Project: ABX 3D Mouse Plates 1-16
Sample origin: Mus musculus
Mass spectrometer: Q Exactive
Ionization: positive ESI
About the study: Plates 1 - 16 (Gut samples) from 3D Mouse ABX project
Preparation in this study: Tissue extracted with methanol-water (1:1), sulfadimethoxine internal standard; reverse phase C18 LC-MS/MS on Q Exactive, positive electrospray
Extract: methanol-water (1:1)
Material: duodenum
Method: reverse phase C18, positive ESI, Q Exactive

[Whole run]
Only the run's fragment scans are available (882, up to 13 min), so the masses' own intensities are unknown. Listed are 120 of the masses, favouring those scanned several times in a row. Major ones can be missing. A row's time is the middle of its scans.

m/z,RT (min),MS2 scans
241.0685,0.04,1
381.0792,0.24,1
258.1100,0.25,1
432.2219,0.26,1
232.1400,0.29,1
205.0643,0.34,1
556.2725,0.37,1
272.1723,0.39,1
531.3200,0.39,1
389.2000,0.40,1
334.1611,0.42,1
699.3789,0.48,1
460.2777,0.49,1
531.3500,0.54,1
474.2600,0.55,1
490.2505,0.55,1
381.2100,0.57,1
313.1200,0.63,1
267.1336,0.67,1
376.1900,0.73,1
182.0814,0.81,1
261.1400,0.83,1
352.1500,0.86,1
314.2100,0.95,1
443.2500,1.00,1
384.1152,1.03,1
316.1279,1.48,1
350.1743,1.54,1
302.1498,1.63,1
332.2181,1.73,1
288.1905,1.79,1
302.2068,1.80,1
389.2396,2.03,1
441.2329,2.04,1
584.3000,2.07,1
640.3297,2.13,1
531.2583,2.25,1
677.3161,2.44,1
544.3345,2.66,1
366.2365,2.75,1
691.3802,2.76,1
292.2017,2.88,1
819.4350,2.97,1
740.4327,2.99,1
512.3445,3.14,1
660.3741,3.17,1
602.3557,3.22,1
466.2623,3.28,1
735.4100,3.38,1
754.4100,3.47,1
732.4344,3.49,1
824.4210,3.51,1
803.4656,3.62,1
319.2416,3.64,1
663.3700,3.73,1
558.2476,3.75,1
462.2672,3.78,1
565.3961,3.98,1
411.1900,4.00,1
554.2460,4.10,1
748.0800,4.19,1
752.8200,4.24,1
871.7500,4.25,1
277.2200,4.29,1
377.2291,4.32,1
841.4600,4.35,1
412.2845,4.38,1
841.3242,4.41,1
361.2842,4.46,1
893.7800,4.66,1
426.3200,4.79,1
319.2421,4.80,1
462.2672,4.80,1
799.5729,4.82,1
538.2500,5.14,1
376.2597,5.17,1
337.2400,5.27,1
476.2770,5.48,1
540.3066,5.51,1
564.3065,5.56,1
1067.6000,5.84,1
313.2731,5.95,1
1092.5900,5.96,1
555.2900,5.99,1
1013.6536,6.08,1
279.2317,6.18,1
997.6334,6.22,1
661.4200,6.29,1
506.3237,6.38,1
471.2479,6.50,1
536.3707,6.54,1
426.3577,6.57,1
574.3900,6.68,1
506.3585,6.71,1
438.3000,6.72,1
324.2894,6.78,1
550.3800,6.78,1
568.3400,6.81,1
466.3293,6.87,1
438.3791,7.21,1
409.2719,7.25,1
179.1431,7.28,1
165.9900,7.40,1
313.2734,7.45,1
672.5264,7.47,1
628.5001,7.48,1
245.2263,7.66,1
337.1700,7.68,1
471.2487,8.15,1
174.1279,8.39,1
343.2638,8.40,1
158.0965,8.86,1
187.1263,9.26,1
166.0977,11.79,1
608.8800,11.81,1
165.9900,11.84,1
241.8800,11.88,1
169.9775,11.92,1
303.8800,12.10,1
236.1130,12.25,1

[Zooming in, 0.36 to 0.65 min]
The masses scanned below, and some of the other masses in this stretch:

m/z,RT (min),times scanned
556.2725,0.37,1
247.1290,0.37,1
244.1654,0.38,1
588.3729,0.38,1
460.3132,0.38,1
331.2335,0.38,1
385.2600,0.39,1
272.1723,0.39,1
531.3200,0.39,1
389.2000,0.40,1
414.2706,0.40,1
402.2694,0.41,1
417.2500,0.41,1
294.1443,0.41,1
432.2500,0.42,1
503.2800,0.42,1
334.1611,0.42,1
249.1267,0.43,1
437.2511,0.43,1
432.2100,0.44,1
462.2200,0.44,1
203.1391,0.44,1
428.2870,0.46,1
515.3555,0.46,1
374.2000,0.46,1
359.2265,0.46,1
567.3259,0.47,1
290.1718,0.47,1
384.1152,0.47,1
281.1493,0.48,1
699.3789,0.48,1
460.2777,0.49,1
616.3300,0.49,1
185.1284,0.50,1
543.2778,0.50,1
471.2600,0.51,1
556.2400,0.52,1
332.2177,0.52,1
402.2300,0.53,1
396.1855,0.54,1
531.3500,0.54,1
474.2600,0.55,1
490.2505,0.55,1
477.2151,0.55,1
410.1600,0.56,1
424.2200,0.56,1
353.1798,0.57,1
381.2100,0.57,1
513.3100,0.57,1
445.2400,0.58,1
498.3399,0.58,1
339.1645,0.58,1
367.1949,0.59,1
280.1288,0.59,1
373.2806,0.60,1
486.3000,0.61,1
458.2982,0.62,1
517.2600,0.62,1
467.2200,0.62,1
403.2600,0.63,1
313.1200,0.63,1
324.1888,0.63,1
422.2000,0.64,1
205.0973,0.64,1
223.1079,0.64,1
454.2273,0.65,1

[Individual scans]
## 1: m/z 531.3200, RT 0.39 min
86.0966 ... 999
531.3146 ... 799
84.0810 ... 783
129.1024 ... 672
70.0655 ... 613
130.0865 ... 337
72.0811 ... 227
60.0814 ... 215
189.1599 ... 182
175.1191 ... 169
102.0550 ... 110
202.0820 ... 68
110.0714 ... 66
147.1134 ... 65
Small ions: 130.0865 C6H12NO2+, 110.0714 C5H8N3+, 102.0550 C4H8NO2+, 86.0966 C5H12N+, 84.0810 C5H10N+, 72.0811 C4H10N+, 70.0655 C4H8N+, 60.0814 C3H10N+. Often a marker: 86.0966 (leucine or isoleucine immonium), 84.0810 (lysine or pipecolate immonium), 70.0655 (proline immonium); isomers are possible. No confident formula. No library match.

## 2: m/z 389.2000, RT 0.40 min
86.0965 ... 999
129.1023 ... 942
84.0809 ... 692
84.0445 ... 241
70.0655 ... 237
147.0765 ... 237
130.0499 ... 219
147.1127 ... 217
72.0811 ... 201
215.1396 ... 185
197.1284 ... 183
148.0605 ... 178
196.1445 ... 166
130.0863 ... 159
Small ions: 147.1127 C6H15N2O2+, 147.0765 C5H11N2O3+, 130.0863 C6H12NO2+, 130.0499 C5H8NO3+, 86.0965 C5H12N+, 84.0809 C5H10N+, 84.0445 C4H6NO+, 72.0811 C4H10N+, 70.0655 C4H8N+. Often a marker: 86.0965 (leucine or isoleucine immonium), 84.0809 (lysine or pipecolate immonium), 84.0445 (glutamate or glutamine fragment); isomers are possible. Formula candidates: C14H30N4NaO7+, score 0.09. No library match.

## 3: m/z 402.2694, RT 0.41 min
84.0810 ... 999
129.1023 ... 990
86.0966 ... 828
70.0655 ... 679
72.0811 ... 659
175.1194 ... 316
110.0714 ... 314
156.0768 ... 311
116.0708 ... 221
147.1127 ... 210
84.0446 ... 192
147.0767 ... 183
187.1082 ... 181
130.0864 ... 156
Tentative composition C18H36N5O5+.
Fragment ions: 70.0655 C4H8N+; 72.0811 C4H10N+; 84.0446 C4H6NO+; 84.0810 C5H10N+; 86.0966 C5H12N+; 110.0714 C5H8N3+; 116.0708 C5H10NO2+; 130.0864 C6H12NO2+; 147.0767 C5H11N2O3+; 147.1127 C6H15N2O2+; 156.0768 C6H10N3O2+; 175.1194 C6H15N4O2+; 187.1082 C8H15N2O3+

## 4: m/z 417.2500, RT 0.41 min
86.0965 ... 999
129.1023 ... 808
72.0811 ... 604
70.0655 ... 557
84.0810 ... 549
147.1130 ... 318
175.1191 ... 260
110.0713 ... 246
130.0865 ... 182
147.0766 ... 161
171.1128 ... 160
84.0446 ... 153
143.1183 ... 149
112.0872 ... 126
Formula candidates: C22H33N4O4+, score 0.73. If right, neutral C22H32N4O4, [M+H]+. Assuming C22H33N4O4+: fragments: 175.1191 C6H15N4O2+, 171.1128 C8H15N2O2+, 147.1130 C6H15N2O2+, 147.0766 C5H11N2O3+, 143.1183 C7H15N2O+, 130.0865 C6H12NO2+, 112.0872 C5H10N3+, 110.0713 C5H8N3+, 86.0965 C5H12N+, 84.0810 C5H10N+, 84.0446 C4H6NO+, 72.0811 C4H10N+, 70.0655 C4H8N+. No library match.

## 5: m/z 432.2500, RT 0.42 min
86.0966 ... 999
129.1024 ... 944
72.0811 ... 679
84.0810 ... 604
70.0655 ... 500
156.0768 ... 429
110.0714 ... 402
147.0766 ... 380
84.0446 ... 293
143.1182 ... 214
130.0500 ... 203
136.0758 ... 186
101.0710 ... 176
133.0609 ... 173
Small ions: 156.0768 C6H10N3O2+, 147.0766 C5H11N2O3+, 143.1182 C7H15N2O+, 136.0758 C8H10NO+, 130.0500 C5H8NO3+, 110.0714 C5H8N3+, 101.0710 C4H9N2O+, 86.0966 C5H12N+, 84.0810 C5H10N+, 84.0446 C4H6NO+, 72.0811 C4H10N+, 70.0655 C4H8N+. Often a marker: 136.0758 (tyrosine immonium), 110.0714 (histidine immonium), 86.0966 (leucine or isoleucine immonium); isomers are possible. Formula candidates: C23H34N3O5+, score 0.17. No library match.

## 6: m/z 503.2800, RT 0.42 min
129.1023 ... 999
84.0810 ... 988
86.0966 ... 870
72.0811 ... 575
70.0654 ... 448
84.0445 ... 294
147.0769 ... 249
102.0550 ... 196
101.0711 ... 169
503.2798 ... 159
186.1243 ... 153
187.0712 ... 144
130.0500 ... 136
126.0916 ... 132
Tentative composition C21H39N6O8+. This ion alone may not settle the call.
Fragment ions: 70.0654 C4H8N+; 72.0811 C4H10N+; 84.0445 C4H6NO+; 84.0810 C5H10N+; 86.0966 C5H12N+; 101.0711 C4H9N2O+; 102.0550 C4H8NO2+; 126.0916 C7H12NO+; 130.0500 C5H8NO3+; 147.0769 C5H11N2O3+; 186.1243 C8H16N3O2+; 187.0712 C7H11N2O4+; 503.2798 C21H39N6O8+ precursor

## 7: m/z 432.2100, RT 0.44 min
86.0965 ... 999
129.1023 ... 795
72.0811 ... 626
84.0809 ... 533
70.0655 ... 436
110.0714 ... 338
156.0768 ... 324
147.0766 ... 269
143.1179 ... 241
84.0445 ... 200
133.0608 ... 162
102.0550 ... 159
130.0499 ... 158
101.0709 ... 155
Likely formula C17H29N5O8 ([M+H]+, ion C17H30N5O8+). This scan alone may not settle the call.
Fragment ions: 70.0655 C4H8N+; 72.0811 C4H10N+; 84.0445 C4H6NO+; 84.0809 C5H10N+; 86.0965 C5H12N+; 101.0709 C4H9N2O+; 102.0550 C4H8NO2+; 110.0714 C5H8N3+; 130.0499 C5H8NO3+; 133.0608 C4H9N2O3+; 143.1179 C7H15N2O+; 147.0766 C5H11N2O3+; 156.0768 C6H10N3O2+
Ranked candidates for C17H29N5O8 [M+H]+: CC(NC(=O)C(CCC(N)=O)NC(=O)C(N)CC(=O)O)C(=O)NC(C(=O)O)C(C)C (in silico) (15%); none of these (85%)

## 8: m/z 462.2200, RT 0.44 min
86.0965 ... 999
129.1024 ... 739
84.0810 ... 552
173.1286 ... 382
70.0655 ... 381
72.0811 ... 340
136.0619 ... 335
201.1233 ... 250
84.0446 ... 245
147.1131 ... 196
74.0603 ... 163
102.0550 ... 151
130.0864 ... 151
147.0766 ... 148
Likely formula C18H31N5O9 ([M+H]+, ion C18H32N5O9+).
Fragment ions: 70.0655 C4H8N+; 72.0811 C4H10N+; 74.0603 C3H8NO+; 84.0446 C4H6NO+; 84.0810 C5H10N+; 86.0965 C5H12N+; 102.0550 C4H8NO2+; 130.0864 C6H12NO2+; 136.0619 C5H6N5+; 147.0766 C5H11N2O3+; 147.1131 C6H15N2O2+; 173.1286 C8H17N2O2+; 201.1233 C9H17N2O3+

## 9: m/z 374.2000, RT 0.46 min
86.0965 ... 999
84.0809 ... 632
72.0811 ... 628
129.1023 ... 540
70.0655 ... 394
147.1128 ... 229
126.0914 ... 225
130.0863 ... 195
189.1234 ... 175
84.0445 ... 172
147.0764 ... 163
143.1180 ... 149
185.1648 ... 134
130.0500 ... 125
Small ions: 147.1128 C6H15N2O2+, 147.0764 C5H11N2O3+, 143.1180 C7H15N2O+, 130.0863 C6H12NO2+, 130.0500 C5H8NO3+, 126.0914 C7H12NO+, 86.0965 C5H12N+, 84.0809 C5H10N+, 84.0445 C4H6NO+, 72.0811 C4H10N+, 70.0655 C4H8N+. Often a marker: 86.0965 (leucine or isoleucine immonium), 84.0809 (lysine or pipecolate immonium), 84.0445 (glutamate or glutamine fragment); isomers are possible. No confident formula. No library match.

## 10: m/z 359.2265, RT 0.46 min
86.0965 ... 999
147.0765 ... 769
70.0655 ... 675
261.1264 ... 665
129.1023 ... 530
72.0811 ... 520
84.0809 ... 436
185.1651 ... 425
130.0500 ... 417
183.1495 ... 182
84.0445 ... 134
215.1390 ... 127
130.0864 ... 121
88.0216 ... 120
Tentatively Leu-Val-Gln, CC(C)CC(N)C(=O)NC(C(=O)NC(CCC(N)=O)C(=O)O)C(C)C or a related isomer (C16H30N4O5, [M+H]+). Likely class: Polypeptides.
Fragment ions: 70.0655 C4H8N+; 72.0811 C4H10N+; 84.0445 C4H6NO+; 84.0809 C5H10N+; 86.0965 C5H12N+; 130.0500 C5H8NO3+; 130.0864 C6H12NO2+; 147.0765 C5H11N2O3+; 183.1495 C10H19N2O+; 185.1651 C10H21N2O+; 215.1390 C10H19N2O3+

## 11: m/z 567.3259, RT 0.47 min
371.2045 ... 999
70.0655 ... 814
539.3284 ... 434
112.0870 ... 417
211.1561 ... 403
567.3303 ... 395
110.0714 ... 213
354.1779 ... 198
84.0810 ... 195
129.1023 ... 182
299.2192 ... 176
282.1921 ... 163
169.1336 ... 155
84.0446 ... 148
Small ions: 169.1336 C9H17N2O+, 112.0870 C5H10N3+, 110.0714 C5H8N3+, 84.0810 C5H10N+, 84.0446 C4H6NO+, 70.0655 C4H8N+. Often a marker: 110.0714 (histidine immonium), 84.0810 (lysine or pipecolate immonium), 70.0655 (proline immonium); isomers are possible. No confident formula. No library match.

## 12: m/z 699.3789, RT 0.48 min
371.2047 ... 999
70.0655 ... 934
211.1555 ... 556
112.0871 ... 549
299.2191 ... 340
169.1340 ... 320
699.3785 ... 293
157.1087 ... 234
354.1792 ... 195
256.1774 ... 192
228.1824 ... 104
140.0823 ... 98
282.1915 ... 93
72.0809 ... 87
Small ions: 169.1340 C9H17N2O+, 112.0871 C5H10N3+, 72.0809 C4H10N+, 70.0655 C4H8N+. Often a marker: 70.0655 (proline immonium); isomers are possible. No confident formula. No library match.

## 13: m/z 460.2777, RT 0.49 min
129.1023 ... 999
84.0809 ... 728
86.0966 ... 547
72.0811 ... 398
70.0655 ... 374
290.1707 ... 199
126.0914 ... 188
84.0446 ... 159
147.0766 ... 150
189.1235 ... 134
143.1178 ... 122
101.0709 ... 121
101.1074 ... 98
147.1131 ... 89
Tentative composition C20H38N5O7+. This scan alone may not settle the call.
Fragment ions: 70.0655 C4H8N+; 72.0811 C4H10N+; 84.0446 C4H6NO+; 84.0809 C5H10N+; 86.0966 C5H12N+; 101.0709 C4H9N2O+; 101.1074 C5H13N2+; 126.0914 C7H12NO+; 143.1178 C7H15N2O+; 147.0766 C5H11N2O3+; 147.1131 C6H15N2O2+; 189.1235 C8H17N2O3+; 290.1707 C12H24N3O5+

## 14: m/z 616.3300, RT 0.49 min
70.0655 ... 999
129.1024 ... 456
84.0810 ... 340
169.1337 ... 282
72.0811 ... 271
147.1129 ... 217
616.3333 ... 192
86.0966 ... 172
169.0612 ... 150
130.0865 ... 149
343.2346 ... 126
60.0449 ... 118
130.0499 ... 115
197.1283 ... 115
Likely formula C26H45N7O10 ([M+H]+, ion C26H46N7O10+). Likely class: Polypeptides.
Fragment ions: 60.0449 C2H6NO+; 70.0655 C4H8N+; 72.0811 C4H10N+; 84.0810 C5H10N+; 86.0966 C5H12N+; 130.0499 C5H8NO3+; 130.0865 C6H12NO2+; 147.1129 C6H15N2O2+; 169.0612 C7H9N2O3+; 169.1337 C9H17N2O+; 197.1283 C10H17N2O2+; 343.2346 C16H31N4O4+; 616.3333 C26H46N7O10+ precursor
Ranked candidates for C26H45N7O10 [M+H]+: CC(=O)NC(CO)C(=O)NCC(=O)NC(CO)C(=O)N1CCCC1C(=O)NC(C(=O)NC(CCCCN)C(=O)O)C(C)C (in silico) (20%); none of these (80%)

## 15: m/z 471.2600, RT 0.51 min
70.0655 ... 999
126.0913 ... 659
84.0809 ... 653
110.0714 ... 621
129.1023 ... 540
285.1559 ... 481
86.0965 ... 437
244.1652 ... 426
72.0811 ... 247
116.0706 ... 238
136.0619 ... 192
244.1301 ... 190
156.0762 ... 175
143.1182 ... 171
Small ions: 156.0762 C6H10N3O2+, 143.1182 C7H15N2O+, 136.0619 C5H6N5+, 126.0913 C7H12NO+, 116.0706 C5H10NO2+, 110.0714 C5H8N3+, 86.0965 C5H12N+, 84.0809 C5H10N+, 72.0811 C4H10N+, 70.0655 C4H8N+. Often a marker: 136.0619 (protonated adenine), 110.0714 (histidine immonium), 86.0965 (leucine or isoleucine immonium); isomers are possible. Formula candidates: C25H35N4O5+, score 0.17. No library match.

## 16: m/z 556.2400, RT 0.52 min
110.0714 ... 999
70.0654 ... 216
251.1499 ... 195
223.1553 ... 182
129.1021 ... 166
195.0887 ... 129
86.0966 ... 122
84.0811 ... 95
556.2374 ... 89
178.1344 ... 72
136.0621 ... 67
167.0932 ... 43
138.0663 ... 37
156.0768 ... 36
Small ions: 136.0621 C5H6N5+, 110.0714 C5H8N3+, 86.0966 C5H12N+, 84.0811 C5H10N+, 70.0654 C4H8N+. Often a marker: 110.0714 (histidine immonium), 70.0654 (proline immonium); isomers are possible. No confident formula. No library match.

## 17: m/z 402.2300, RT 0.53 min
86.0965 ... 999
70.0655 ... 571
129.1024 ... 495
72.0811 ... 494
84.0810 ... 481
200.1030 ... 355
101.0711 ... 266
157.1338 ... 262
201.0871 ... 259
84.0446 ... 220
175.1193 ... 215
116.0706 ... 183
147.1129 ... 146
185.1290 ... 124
Small ions: 157.1338 C8H17N2O+, 147.1129 C6H15N2O2+, 116.0706 C5H10NO2+, 101.0711 C4H9N2O+, 86.0965 C5H12N+, 84.0810 C5H10N+, 84.0446 C4H6NO+, 72.0811 C4H10N+, 70.0655 C4H8N+. Often a marker: 86.0965 (leucine or isoleucine immonium), 84.0810 (lysine or pipecolate immonium), 84.0446 (glutamate or glutamine fragment); isomers are possible. No confident formula. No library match.

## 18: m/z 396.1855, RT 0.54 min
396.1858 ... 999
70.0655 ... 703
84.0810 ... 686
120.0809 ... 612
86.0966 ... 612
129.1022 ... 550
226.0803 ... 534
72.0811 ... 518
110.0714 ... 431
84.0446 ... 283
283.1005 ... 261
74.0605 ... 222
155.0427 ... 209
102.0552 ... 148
Likely formula C15H27N5O6 ([M+Na]+, ion C15H27N5NaO6+). This ion alone may not settle the call.
Fragment ions: 70.0655 C4H8N+; 72.0811 C4H10N+; 74.0605 C3H8NO+; 84.0446 C4H6NO+; 84.0810 C5H10N+; 86.0966 C5H12N+; 102.0552 C4H8NO2+; 110.0714 C5H8N3+; 120.0809 C8H10N+; 155.0427 C4H8N2NaO3+; 226.0803 C7H13N3NaO4+; 283.1005 C9H16N4NaO5+; 396.1858 C15H27N5NaO6+ precursor

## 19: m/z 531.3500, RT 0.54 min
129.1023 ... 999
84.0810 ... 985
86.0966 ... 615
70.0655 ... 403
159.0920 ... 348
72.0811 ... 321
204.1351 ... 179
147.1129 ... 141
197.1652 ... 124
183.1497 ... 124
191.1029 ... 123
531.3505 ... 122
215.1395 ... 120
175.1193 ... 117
Likely formula C24H46N6O7 ([M+H]+, ion C24H47N6O7+). Likely class: Carboxylic acids and derivatives.
Fragment ions: 70.0655 C4H8N+; 72.0811 C4H10N+; 84.0810 C5H10N+; 86.0966 C5H12N+; 147.1129 C6H15N2O2+; 159.0920 C10H11N2+; 175.1193 C6H15N4O2+; 183.1497 C10H19N2O+; 191.1029 C7H15N2O4+; 197.1652 C11H21N2O+; 204.1351 C8H18N3O3+; 215.1395 C10H19N2O3+; 531.3505 C24H47N6O7+ precursor

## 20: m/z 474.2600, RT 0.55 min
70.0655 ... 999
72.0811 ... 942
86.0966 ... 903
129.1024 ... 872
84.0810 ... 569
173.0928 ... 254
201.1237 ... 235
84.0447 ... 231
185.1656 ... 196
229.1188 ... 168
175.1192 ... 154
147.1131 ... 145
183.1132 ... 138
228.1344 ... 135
Tentative composition C25H36N3O6+. This scan alone may not settle the call.
Fragment ions: 70.0655 C4H8N+; 72.0811 C4H10N+; 84.0447 C4H6NO+; 84.0810 C5H10N+; 86.0966 C5H12N+; 147.1131 C6H15N2O2+; 173.0928 C7H13N2O3+; 183.1132 C9H15N2O2+; 185.1656 C10H21N2O+; 201.1237 C9H17N2O3+; 228.1344 C10H18N3O3+; 229.1188 C10H17N2O4+
Ranked candidates for C25H35N3O6 [M+H]+: CC(C)N(CC(O)COc1ccc(CC(N)=O)cc1)CC(O)COc1ccc(CC(N)=O)cc1 (25%); none of these (75%)

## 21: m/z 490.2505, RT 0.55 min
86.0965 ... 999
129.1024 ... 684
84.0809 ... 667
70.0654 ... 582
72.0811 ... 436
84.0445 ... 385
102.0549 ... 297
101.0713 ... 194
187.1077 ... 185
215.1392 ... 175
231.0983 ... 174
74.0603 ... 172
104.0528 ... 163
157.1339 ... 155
Likely formula C20H35N5O9 ([M+H]+, ion C20H36N5O9+). This scan alone may not settle the call.
Fragment ions: 70.0654 C4H8N+; 72.0811 C4H10N+; 74.0603 C3H8NO+; 84.0445 C4H6NO+; 84.0809 C5H10N+; 86.0965 C5H12N+; 101.0713 C4H9N2O+; 102.0549 C4H8NO2+; 157.1339 C8H17N2O+; 187.1077 C8H15N2O3+; 215.1392 C10H19N2O3+; 231.0983 C9H15N2O5+

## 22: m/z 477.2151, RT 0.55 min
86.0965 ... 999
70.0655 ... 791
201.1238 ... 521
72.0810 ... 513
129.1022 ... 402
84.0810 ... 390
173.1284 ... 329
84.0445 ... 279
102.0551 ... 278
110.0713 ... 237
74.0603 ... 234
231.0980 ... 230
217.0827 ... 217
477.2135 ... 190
Likely formula C18H32N6O7S ([M+H]+, ion C18H33N6O7S+). This scan alone may not settle the call.
Fragment ions: 70.0655 C4H8N+; 72.0810 C4H10N+; 74.0603 C3H8NO+; 84.0445 C4H6NO+; 84.0810 C5H10N+; 86.0965 C5H12N+; 102.0551 C4H8NO2+; 110.0713 C5H8N3+; 173.1284 C8H17N2O2+; 201.1238 C9H17N2O3+; 477.2135 C18H33N6O7S+ precursor

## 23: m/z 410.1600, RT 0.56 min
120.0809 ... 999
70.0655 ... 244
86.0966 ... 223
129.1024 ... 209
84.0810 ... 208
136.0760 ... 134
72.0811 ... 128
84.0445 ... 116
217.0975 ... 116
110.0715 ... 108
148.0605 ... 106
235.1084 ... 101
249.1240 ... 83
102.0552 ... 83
Small ions: 136.0760 C8H10NO+, 120.0809 C8H10N+, 110.0715 C5H8N3+, 102.0552 C4H8NO2+, 86.0966 C5H12N+, 84.0810 C5H10N+, 84.0445 C4H6NO+, 72.0811 C4H10N+, 70.0655 C4H8N+. Often a marker: 120.0809 (phenylalanine immonium), 86.0966 (leucine or isoleucine immonium), 84.0810 (lysine or pipecolate immonium); isomers are possible. No confident formula. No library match.

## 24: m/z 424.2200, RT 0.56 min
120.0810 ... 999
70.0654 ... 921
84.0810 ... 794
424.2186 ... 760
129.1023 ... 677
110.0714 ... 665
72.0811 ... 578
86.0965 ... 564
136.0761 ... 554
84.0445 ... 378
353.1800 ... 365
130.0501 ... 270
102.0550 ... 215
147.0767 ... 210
Small ions: 147.0767 C5H11N2O3+, 136.0761 C8H10NO+, 130.0501 C5H8NO3+, 120.0810 C8H10N+, 110.0714 C5H8N3+, 102.0550 C4H8NO2+, 86.0965 C5H12N+, 84.0810 C5H10N+, 84.0445 C4H6NO+, 72.0811 C4H10N+, 70.0654 C4H8N+. Often a marker: 136.0761 (tyrosine immonium), 120.0810 (phenylalanine immonium), 110.0714 (histidine immonium); isomers are possible. No confident formula. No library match.

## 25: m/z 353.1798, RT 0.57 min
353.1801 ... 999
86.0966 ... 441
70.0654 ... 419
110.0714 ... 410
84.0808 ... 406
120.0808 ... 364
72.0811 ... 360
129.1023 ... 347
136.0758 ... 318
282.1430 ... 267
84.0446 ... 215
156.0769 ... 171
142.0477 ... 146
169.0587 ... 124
Likely formula C14H26N4O5 ([M+Na]+, ion C14H26N4NaO5+). This ion alone may not settle the call.
Fragment ions: 70.0654 C4H8N+; 72.0811 C4H10N+; 84.0446 C4H6NO+; 84.0808 C5H10N+; 86.0966 C5H12N+; 110.0714 C5H8N3+; 120.0808 C8H10N+; 136.0758 C8H10NO+; 142.0477 C4H9NNaO3+; 156.0769 C6H10N3O2+; 169.0587 C5H10N2NaO3+; 282.1430 C11H21N3NaO4+ loss of C3H5NO; 353.1801 C14H26N4NaO5+ precursor

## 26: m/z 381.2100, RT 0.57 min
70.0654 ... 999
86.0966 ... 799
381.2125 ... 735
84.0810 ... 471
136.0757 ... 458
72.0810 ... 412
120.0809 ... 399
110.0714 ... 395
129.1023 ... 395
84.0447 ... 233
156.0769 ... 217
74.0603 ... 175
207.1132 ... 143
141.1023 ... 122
Small ions: 156.0769 C6H10N3O2+, 141.1023 C7H13N2O+, 136.0757 C8H10NO+, 120.0809 C8H10N+, 110.0714 C5H8N3+, 86.0966 C5H12N+, 84.0810 C5H10N+, 84.0447 C4H6NO+, 74.0603 C3H8NO+, 72.0810 C4H10N+, 70.0654 C4H8N+. Often a marker: 136.0757 (tyrosine immonium), 120.0809 (phenylalanine immonium), 110.0714 (histidine immonium); isomers are possible. No confident formula. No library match.

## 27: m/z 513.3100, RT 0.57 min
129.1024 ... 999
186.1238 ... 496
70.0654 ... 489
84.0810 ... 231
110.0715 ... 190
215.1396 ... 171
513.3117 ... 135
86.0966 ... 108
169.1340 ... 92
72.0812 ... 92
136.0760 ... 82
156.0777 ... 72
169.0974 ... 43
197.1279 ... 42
Small ions: 169.1340 C9H17N2O+, 136.0760 C8H10NO+, 110.0715 C5H8N3+, 86.0966 C5H12N+, 84.0810 C5H10N+, 72.0812 C4H10N+, 70.0654 C4H8N+. Often a marker: 110.0715 (histidine immonium), 84.0810 (lysine or pipecolate immonium), 70.0654 (proline immonium); isomers are possible. Formula candidates: C25H45N4O5S+, score 0.17. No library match.

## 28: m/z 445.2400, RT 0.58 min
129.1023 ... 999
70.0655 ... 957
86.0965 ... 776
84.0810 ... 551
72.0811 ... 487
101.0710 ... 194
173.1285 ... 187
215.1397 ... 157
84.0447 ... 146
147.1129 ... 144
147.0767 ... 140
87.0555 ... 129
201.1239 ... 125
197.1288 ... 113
Likely formula C18H32N6O7 ([M+H]+, ion C18H33N6O7+). This scan alone may not settle the call.
Fragment ions: 70.0655 C4H8N+; 72.0811 C4H10N+; 84.0447 C4H6NO+; 84.0810 C5H10N+; 86.0965 C5H12N+; 87.0555 C3H7N2O+; 101.0710 C4H9N2O+; 147.0767 C5H11N2O3+; 147.1129 C6H15N2O2+; 173.1285 C8H17N2O2+; 197.1288 C10H17N2O2+; 201.1239 C9H17N2O3+; 215.1397 C10H19N2O3+
Ranked candidates for C18H32N6O7 [M+H]+: CC(N)C(=O)NC(CC(N)=O)C(=O)NC(C(=O)NC(C)C(=O)NC(C)C(=O)O)C(C)C (in silico) (12%); none of these (88%)

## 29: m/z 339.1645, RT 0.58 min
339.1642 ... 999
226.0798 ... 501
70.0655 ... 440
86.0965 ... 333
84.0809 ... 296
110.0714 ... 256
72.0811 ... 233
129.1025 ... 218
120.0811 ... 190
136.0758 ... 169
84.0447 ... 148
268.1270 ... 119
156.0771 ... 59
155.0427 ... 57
Tentative composition C13H24N4NaO5+.
Fragment ions: 70.0655 C4H8N+; 72.0811 C4H10N+; 84.0447 C4H6NO+; 84.0809 C5H10N+; 86.0965 C5H12N+; 110.0714 C5H8N3+; 120.0811 C8H10N+; 136.0758 C8H10NO+; 155.0427 C4H8N2NaO3+; 156.0771 C6H10N3O2+; 226.0798 C7H13N3NaO4+; 268.1270 C10H19N3NaO4+ loss of C3H5NO; 339.1642 C13H24N4NaO5+ precursor

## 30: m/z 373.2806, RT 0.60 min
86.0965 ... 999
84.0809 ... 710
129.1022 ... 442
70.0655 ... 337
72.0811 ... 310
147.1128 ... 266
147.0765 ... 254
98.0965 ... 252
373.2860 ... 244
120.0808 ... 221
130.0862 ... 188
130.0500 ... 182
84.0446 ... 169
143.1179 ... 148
Likely formula C18H36N4O4 ([M+H]+, ion C18H37N4O4+). This scan alone may not settle the call.
Fragment ions: 70.0655 C4H8N+; 72.0811 C4H10N+; 84.0446 C4H6NO+; 84.0809 C5H10N+; 86.0965 C5H12N+; 98.0965 C6H12N+; 120.0808 C8H10N+; 130.0500 C5H8NO3+; 130.0862 C6H12NO2+; 143.1179 C7H15N2O+; 147.0765 C5H11N2O3+; 147.1128 C6H15N2O2+

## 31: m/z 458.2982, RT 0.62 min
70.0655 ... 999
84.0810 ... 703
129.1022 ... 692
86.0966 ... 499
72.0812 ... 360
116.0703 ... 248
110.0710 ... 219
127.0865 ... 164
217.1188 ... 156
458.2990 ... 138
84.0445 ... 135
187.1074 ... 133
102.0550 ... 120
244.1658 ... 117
Tentative composition C21H40N5O6+. This scan alone may not settle the call.
Fragment ions: 70.0655 C4H8N+; 72.0812 C4H10N+; 84.0445 C4H6NO+; 84.0810 C5H10N+; 86.0966 C5H12N+; 102.0550 C4H8NO2+; 110.0710 C5H8N3+; 116.0703 C5H10NO2+; 127.0865 C6H11N2O+; 187.1074 C8H15N2O3+; 217.1188 C9H17N2O4+; 244.1658 C11H22N3O3+; 458.2990 C21H40N5O6+ precursor

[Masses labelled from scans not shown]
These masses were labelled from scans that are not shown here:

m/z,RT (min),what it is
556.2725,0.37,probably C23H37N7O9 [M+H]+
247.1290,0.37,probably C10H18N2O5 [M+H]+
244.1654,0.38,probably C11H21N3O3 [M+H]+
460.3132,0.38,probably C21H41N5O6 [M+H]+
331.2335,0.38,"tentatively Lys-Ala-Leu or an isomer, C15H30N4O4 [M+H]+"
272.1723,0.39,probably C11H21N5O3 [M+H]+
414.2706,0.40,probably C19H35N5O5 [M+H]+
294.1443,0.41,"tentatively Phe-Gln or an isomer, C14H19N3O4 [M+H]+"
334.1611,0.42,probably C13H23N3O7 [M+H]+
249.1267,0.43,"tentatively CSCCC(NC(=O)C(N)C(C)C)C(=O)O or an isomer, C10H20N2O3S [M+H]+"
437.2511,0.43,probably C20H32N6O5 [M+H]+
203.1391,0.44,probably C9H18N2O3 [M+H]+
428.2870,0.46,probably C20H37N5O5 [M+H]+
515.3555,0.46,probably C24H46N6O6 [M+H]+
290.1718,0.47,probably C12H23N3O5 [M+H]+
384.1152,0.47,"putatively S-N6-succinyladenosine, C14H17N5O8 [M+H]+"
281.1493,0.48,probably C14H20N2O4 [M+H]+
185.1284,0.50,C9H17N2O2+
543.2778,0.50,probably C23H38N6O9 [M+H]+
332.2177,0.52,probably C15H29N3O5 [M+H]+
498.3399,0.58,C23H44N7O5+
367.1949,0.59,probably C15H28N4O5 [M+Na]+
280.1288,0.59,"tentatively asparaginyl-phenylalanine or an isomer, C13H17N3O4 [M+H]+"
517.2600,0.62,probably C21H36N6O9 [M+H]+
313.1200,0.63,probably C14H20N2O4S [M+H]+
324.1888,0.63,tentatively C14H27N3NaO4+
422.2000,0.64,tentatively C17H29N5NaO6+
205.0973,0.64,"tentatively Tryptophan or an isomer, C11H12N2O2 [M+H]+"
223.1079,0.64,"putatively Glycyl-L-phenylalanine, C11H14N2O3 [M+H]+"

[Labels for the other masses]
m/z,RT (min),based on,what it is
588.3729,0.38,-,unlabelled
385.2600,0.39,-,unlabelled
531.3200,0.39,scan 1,unlabelled
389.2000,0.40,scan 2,unlabelled
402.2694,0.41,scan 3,tentatively C18H36N5O5+
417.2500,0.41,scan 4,unlabelled
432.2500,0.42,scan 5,unlabelled
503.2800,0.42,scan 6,tentatively C21H39N6O8+
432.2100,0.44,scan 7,probably C17H29N5O8 [M+H]+
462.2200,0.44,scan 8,probably C18H31N5O9 [M+H]+
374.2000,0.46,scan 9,unlabelled
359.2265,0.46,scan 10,"tentatively Leu-Val-Gln or an isomer, C16H30N4O5 [M+H]+"
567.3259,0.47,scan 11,unlabelled
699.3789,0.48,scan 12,unlabelled
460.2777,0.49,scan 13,tentatively C20H38N5O7+
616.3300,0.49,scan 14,probably C26H45N7O10 [M+H]+
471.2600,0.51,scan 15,unlabelled
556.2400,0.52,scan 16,unlabelled
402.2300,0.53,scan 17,unlabelled
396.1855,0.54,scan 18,probably C15H27N5O6 [M+Na]+
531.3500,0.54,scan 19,probably C24H46N6O7 [M+H]+
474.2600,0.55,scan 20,tentatively C25H36N3O6+
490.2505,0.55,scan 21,probably C20H35N5O9 [M+H]+
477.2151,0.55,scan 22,probably C18H32N6O7S [M+H]+
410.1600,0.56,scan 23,unlabelled
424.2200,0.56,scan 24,unlabelled
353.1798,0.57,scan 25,probably C14H26N4O5 [M+Na]+
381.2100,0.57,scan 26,unlabelled
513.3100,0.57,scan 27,unlabelled
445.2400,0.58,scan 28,probably C18H32N6O7 [M+H]+
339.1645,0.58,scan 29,tentatively C13H24N4NaO5+
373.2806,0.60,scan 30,probably C18H36N4O4 [M+H]+
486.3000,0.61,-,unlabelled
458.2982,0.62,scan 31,tentatively C21H40N5O6+
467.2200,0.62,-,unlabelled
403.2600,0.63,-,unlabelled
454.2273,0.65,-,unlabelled